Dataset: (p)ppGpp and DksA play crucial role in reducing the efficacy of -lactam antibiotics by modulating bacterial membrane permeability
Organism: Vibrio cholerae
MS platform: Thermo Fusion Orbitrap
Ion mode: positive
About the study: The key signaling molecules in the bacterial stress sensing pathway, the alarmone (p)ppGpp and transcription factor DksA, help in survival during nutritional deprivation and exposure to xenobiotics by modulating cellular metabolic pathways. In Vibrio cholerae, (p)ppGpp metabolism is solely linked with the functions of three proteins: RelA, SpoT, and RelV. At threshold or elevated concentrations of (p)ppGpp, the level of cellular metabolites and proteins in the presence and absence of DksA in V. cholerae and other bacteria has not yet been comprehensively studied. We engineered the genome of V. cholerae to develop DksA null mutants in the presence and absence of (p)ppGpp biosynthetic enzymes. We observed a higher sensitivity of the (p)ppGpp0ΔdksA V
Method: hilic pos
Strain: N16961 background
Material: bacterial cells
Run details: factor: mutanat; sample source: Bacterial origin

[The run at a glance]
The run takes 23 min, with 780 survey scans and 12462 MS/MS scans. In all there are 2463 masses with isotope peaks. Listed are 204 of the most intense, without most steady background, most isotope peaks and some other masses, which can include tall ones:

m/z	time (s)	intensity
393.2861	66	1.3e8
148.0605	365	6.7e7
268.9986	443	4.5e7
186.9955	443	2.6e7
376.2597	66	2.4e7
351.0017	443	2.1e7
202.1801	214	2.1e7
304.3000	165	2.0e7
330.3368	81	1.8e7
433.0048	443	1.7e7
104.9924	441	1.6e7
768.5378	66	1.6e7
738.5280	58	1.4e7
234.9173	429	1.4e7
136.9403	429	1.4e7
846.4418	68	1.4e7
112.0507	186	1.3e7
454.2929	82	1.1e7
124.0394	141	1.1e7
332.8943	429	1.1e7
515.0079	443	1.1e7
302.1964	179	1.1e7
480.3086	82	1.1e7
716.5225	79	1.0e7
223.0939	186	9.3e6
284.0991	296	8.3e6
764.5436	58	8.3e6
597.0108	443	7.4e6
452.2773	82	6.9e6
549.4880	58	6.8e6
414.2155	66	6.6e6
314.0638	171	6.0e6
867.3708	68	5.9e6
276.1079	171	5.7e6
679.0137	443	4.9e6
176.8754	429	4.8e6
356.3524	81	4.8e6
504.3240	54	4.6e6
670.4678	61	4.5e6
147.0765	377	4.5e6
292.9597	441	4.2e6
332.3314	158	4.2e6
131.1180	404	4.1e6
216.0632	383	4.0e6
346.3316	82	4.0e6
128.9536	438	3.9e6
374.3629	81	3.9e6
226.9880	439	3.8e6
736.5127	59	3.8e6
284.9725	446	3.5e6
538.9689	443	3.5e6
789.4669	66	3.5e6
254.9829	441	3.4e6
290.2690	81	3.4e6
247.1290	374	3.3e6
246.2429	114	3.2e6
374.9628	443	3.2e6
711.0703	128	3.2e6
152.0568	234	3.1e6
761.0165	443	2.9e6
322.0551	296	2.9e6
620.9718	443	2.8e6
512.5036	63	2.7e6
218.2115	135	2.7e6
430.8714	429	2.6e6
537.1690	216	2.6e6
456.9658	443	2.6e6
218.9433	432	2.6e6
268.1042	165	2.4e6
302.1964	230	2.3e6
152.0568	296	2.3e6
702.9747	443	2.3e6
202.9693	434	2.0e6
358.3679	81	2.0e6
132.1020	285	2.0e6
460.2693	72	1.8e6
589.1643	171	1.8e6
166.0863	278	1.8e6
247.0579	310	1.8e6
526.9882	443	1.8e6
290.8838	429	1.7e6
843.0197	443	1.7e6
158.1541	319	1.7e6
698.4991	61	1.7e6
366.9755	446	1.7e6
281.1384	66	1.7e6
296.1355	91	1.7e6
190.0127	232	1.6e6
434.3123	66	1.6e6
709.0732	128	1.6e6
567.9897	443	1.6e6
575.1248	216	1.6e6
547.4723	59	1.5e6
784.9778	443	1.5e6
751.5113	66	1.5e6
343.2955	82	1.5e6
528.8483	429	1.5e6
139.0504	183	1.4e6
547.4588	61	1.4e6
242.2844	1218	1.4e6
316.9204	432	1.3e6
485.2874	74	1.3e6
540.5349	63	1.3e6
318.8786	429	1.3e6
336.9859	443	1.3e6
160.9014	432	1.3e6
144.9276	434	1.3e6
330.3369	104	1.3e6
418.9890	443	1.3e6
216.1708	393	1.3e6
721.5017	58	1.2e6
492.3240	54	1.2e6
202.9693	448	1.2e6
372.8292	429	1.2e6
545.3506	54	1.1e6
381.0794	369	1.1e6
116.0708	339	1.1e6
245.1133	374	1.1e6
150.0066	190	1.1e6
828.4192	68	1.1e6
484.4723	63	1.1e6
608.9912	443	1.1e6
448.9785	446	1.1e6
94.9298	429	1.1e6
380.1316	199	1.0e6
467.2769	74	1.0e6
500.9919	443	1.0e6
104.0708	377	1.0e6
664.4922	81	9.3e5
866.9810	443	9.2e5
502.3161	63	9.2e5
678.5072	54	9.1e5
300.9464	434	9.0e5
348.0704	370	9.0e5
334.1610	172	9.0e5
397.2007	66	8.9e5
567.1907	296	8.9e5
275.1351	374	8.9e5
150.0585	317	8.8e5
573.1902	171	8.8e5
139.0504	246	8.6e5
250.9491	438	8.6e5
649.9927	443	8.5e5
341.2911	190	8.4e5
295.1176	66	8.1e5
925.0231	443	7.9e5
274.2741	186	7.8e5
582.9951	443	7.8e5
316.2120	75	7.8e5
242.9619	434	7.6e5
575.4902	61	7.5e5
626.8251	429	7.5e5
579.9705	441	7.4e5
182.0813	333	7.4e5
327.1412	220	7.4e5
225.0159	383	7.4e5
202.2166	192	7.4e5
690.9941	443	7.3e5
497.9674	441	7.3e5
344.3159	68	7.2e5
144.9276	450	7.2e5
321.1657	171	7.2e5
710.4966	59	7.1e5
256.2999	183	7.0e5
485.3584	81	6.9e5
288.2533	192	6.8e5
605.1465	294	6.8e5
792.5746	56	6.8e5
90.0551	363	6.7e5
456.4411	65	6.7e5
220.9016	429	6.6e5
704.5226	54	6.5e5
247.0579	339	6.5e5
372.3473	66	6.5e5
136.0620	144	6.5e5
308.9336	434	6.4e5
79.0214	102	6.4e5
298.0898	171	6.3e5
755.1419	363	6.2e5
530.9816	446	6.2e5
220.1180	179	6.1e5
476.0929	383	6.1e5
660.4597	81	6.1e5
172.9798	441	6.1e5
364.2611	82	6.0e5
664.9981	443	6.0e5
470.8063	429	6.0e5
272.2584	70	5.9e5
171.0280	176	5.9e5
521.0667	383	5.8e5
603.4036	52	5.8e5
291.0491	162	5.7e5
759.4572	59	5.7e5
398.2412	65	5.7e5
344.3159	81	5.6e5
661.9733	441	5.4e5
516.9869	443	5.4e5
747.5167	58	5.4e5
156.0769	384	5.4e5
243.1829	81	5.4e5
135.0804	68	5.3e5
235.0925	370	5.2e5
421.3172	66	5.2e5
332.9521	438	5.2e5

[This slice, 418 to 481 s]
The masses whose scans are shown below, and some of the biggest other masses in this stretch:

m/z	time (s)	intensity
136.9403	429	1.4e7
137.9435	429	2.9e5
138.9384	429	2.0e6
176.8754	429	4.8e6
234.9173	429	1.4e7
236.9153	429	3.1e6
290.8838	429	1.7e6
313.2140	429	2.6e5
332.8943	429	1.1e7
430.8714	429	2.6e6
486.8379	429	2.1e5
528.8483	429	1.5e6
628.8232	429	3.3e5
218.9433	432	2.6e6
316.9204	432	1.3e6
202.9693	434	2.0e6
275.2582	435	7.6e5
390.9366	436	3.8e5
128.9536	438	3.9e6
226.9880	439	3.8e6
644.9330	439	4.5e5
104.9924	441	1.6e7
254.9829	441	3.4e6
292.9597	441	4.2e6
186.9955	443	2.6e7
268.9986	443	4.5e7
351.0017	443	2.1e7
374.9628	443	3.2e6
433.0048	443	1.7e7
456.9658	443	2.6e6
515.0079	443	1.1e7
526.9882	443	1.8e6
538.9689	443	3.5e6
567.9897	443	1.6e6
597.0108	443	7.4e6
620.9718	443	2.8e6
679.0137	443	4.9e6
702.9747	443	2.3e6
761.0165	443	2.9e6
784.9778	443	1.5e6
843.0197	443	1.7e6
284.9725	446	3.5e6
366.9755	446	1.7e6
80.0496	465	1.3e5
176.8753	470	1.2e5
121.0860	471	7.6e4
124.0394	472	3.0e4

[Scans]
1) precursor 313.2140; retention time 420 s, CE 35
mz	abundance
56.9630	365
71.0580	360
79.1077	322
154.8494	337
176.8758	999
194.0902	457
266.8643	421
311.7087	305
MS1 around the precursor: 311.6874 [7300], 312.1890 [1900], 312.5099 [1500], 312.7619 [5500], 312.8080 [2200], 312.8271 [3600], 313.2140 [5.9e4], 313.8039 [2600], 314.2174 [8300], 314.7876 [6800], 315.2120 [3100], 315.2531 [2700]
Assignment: Ion formula C16H34KO3+; adduct and structure open. This ion alone may not settle the call. Some main peaks are unassigned, so the spectrum may be mixed.

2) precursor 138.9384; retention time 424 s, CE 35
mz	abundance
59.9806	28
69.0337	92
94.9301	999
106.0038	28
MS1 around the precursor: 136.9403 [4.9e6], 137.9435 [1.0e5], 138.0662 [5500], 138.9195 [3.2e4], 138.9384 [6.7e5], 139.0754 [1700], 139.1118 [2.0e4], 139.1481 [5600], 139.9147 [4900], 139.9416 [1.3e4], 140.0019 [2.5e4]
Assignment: Reads as inorganic or metal-containing ion. Confidence 0.65.

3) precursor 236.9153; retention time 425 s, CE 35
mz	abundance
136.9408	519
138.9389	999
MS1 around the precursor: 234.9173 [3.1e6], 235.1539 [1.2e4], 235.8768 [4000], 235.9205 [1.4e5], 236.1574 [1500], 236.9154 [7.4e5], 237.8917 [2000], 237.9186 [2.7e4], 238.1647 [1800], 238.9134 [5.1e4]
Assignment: Reads as inorganic or metal-containing ion. Confidence 0.80.

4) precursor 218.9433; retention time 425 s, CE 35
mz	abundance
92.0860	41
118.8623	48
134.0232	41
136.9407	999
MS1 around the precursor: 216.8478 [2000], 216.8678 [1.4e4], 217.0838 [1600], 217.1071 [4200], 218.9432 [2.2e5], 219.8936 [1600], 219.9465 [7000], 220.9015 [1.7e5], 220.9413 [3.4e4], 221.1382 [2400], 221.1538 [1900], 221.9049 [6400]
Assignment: Reads as inorganic or metal-containing ion. Confidence 0.65.

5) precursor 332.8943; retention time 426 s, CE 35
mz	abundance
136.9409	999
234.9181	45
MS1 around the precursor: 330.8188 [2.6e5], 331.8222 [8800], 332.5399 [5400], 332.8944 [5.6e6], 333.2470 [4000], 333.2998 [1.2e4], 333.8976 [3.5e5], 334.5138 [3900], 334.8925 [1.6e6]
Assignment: Reads as inorganic or metal-containing ion. This scan alone may not settle the call. Confidence 0.78.

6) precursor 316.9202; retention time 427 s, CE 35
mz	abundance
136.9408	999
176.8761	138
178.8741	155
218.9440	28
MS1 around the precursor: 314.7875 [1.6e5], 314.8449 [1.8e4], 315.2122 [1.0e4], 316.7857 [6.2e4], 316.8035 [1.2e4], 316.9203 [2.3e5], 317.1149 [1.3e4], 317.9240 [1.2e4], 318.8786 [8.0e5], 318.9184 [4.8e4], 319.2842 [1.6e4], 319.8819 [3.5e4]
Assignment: Reads as inorganic or metal-containing ion. Confidence 0.80.

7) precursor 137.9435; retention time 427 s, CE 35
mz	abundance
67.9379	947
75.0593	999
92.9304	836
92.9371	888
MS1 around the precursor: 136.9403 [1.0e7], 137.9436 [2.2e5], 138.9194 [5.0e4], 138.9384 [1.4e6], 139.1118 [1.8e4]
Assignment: Reads as inorganic or metal-containing ion. Confidence 0.65.

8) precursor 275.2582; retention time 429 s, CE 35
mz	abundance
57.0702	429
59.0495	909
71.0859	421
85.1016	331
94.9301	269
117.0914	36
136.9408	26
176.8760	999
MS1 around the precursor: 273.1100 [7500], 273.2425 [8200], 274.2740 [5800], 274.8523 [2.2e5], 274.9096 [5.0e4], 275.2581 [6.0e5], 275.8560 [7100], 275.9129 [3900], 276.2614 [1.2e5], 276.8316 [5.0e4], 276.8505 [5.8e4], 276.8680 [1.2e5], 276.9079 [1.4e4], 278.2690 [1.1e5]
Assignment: Ion C16H35O3+, likely [M+H]+ of C16H34O3; structure open. Confidence 0.99.
Structure candidates for C16H34O3 [M+H]+, most likely first: 1-(1-decoxypropan-2-yloxy)propan-2-ol, CCCCCCCCCCOCC(C)OCC(C)O 17%; 2-(2-decoxypropoxy)propan-1-ol, CCCCCCCCCCOC(C)COC(C)CO 4%; none of these 79%
Annotated peaks: 57.0702 C4H9+; 59.0495 C3H7O+; 71.0859 C5H11+; 85.1016 C6H13+

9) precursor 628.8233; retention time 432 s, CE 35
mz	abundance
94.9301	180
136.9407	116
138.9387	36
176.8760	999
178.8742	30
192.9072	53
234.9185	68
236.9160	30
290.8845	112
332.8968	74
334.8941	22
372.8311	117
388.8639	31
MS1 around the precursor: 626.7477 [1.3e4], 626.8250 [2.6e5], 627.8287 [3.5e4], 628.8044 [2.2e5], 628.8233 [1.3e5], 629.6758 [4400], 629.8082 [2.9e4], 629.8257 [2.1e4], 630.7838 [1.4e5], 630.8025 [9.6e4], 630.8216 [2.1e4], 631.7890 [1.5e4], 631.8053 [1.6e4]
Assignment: Reads as inorganic or metal-containing ion. Confidence 0.65. The spectrum may be mixed.

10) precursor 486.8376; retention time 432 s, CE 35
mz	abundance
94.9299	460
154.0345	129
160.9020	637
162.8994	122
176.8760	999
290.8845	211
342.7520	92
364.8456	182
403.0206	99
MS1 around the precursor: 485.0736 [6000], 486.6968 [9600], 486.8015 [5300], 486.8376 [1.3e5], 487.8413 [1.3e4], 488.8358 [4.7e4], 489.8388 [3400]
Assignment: Reads as inorganic or metal-containing ion. Confidence 0.80.

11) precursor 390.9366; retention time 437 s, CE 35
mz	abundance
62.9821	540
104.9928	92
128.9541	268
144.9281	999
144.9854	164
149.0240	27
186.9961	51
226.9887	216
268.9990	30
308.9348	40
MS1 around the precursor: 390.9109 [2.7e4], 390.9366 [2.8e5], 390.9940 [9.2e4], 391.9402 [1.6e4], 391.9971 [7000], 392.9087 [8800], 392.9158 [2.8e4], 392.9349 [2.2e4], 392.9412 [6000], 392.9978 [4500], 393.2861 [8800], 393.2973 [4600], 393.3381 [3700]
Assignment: Reads as inorganic or metal-containing ion. Confidence 0.80.

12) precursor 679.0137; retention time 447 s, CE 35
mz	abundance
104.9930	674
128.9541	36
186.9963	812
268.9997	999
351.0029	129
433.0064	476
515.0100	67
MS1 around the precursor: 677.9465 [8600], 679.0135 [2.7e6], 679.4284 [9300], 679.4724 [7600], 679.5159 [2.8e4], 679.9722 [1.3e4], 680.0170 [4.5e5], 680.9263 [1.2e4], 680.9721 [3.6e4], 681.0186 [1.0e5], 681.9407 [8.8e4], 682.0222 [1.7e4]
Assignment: Ranked ion formulas (unconfirmed): C18H20N2O24P+, score 0.10.

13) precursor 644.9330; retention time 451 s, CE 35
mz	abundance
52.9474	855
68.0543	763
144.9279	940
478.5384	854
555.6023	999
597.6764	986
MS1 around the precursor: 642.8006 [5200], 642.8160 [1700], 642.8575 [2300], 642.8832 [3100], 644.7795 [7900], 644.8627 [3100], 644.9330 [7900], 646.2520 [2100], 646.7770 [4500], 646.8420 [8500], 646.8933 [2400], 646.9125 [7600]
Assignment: Reads as inorganic or metal-containing ion. Confidence 0.65. The spectrum may be mixed.

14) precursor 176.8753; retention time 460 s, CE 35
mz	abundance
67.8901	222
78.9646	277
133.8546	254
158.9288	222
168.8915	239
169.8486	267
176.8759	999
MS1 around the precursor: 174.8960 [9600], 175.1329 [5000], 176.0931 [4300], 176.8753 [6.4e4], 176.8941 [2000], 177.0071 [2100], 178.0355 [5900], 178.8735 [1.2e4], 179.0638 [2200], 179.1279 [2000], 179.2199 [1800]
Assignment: Reads as inorganic or metal-containing ion. Confidence 0.65.

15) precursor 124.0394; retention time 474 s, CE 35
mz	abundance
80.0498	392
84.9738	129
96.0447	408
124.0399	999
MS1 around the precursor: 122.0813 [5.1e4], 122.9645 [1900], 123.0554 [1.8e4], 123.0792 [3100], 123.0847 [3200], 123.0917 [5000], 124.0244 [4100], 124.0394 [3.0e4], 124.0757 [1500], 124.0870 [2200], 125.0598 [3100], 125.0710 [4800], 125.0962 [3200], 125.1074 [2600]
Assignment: Ion C6H6NO2+, likely [M+H]+ of C6H5NO2; structure open. Confidence 0.84.
Structure candidates for C6H5NO2 [M+H]+, most likely first: nicotinic acid, O=C(O)c1cccnc1 49%; Isonicotinic acid, O=C(O)c1ccncc1 21%; Picolinic acid, O=C(O)c1ccccn1 4%; none of these 26%
Annotated peaks: 80.0498 C5H6N+ loss of CO2; 96.0447 C5H6NO+ loss of CO; 124.0399 C6H6NO2+ precursor

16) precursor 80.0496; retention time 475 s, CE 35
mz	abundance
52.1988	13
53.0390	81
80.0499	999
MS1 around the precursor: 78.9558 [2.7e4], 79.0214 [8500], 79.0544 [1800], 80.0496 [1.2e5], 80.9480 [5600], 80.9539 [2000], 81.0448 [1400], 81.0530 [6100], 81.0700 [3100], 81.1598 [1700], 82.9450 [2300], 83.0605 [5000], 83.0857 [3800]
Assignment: Ion formula C5H6N+; adduct and structure open. This scan alone may not settle the call. Confidence 0.96.
Annotated peaks: 53.0390 C4H5+ loss of HCN; 80.0499 C5H6N+ precursor

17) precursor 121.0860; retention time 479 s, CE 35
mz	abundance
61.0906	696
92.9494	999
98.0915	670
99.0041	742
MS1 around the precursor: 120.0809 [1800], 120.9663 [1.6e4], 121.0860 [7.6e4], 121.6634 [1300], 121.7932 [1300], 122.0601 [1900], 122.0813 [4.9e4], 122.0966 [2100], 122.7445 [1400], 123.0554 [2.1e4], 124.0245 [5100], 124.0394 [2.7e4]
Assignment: Tentative composition C5H13O3+. Some main peaks are unassigned, so the spectrum may be mixed.

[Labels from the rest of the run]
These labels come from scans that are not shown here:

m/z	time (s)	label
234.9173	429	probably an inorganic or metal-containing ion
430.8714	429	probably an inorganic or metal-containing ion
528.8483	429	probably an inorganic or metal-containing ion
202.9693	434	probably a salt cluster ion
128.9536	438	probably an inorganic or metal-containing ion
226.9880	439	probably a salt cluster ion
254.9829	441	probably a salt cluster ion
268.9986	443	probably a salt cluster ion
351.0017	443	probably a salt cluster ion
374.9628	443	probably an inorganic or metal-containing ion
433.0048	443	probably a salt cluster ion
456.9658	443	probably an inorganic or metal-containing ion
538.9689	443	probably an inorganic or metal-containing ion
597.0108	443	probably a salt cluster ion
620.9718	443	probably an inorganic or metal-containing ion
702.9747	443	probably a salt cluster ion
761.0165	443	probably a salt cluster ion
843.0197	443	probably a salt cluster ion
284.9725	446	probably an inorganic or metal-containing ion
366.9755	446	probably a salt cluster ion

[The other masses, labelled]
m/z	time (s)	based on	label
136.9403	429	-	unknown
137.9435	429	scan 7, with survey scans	probably an isotope peak of 136.9403
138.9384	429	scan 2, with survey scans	probably an isotope peak of 136.9403
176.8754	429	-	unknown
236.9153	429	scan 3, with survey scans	probably an isotope peak of 234.9173
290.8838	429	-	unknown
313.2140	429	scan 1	probably C16H34KO3+ (the spectrum may be mixed)
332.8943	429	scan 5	probably an inorganic or metal-containing ion
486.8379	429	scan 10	probably an inorganic or metal-containing ion
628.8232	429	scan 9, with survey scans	probably an isotope peak of 626.8251
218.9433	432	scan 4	probably an inorganic or metal-containing ion
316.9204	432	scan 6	probably an inorganic or metal-containing ion
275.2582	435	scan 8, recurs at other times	probably C16H34O3 [M+H]+ (perhaps background, or a peak's tail)
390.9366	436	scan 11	probably an inorganic or metal-containing ion
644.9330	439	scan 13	probably an inorganic or metal-containing ion
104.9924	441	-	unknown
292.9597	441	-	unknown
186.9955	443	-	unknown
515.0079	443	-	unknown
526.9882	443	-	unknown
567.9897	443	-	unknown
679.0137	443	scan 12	unknown
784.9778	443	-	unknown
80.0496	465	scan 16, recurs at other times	probably C5H6N+ (perhaps background, or a peak's tail)
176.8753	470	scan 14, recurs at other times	probably an inorganic or metal-containing ion (perhaps background, or a peak's tail)
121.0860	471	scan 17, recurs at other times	tentatively C5H13O3+ (the spectrum may be mixed) (perhaps background, or a peak's tail)
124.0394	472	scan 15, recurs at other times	probably C6H5NO2 [M+H]+ (perhaps background, or a peak's tail)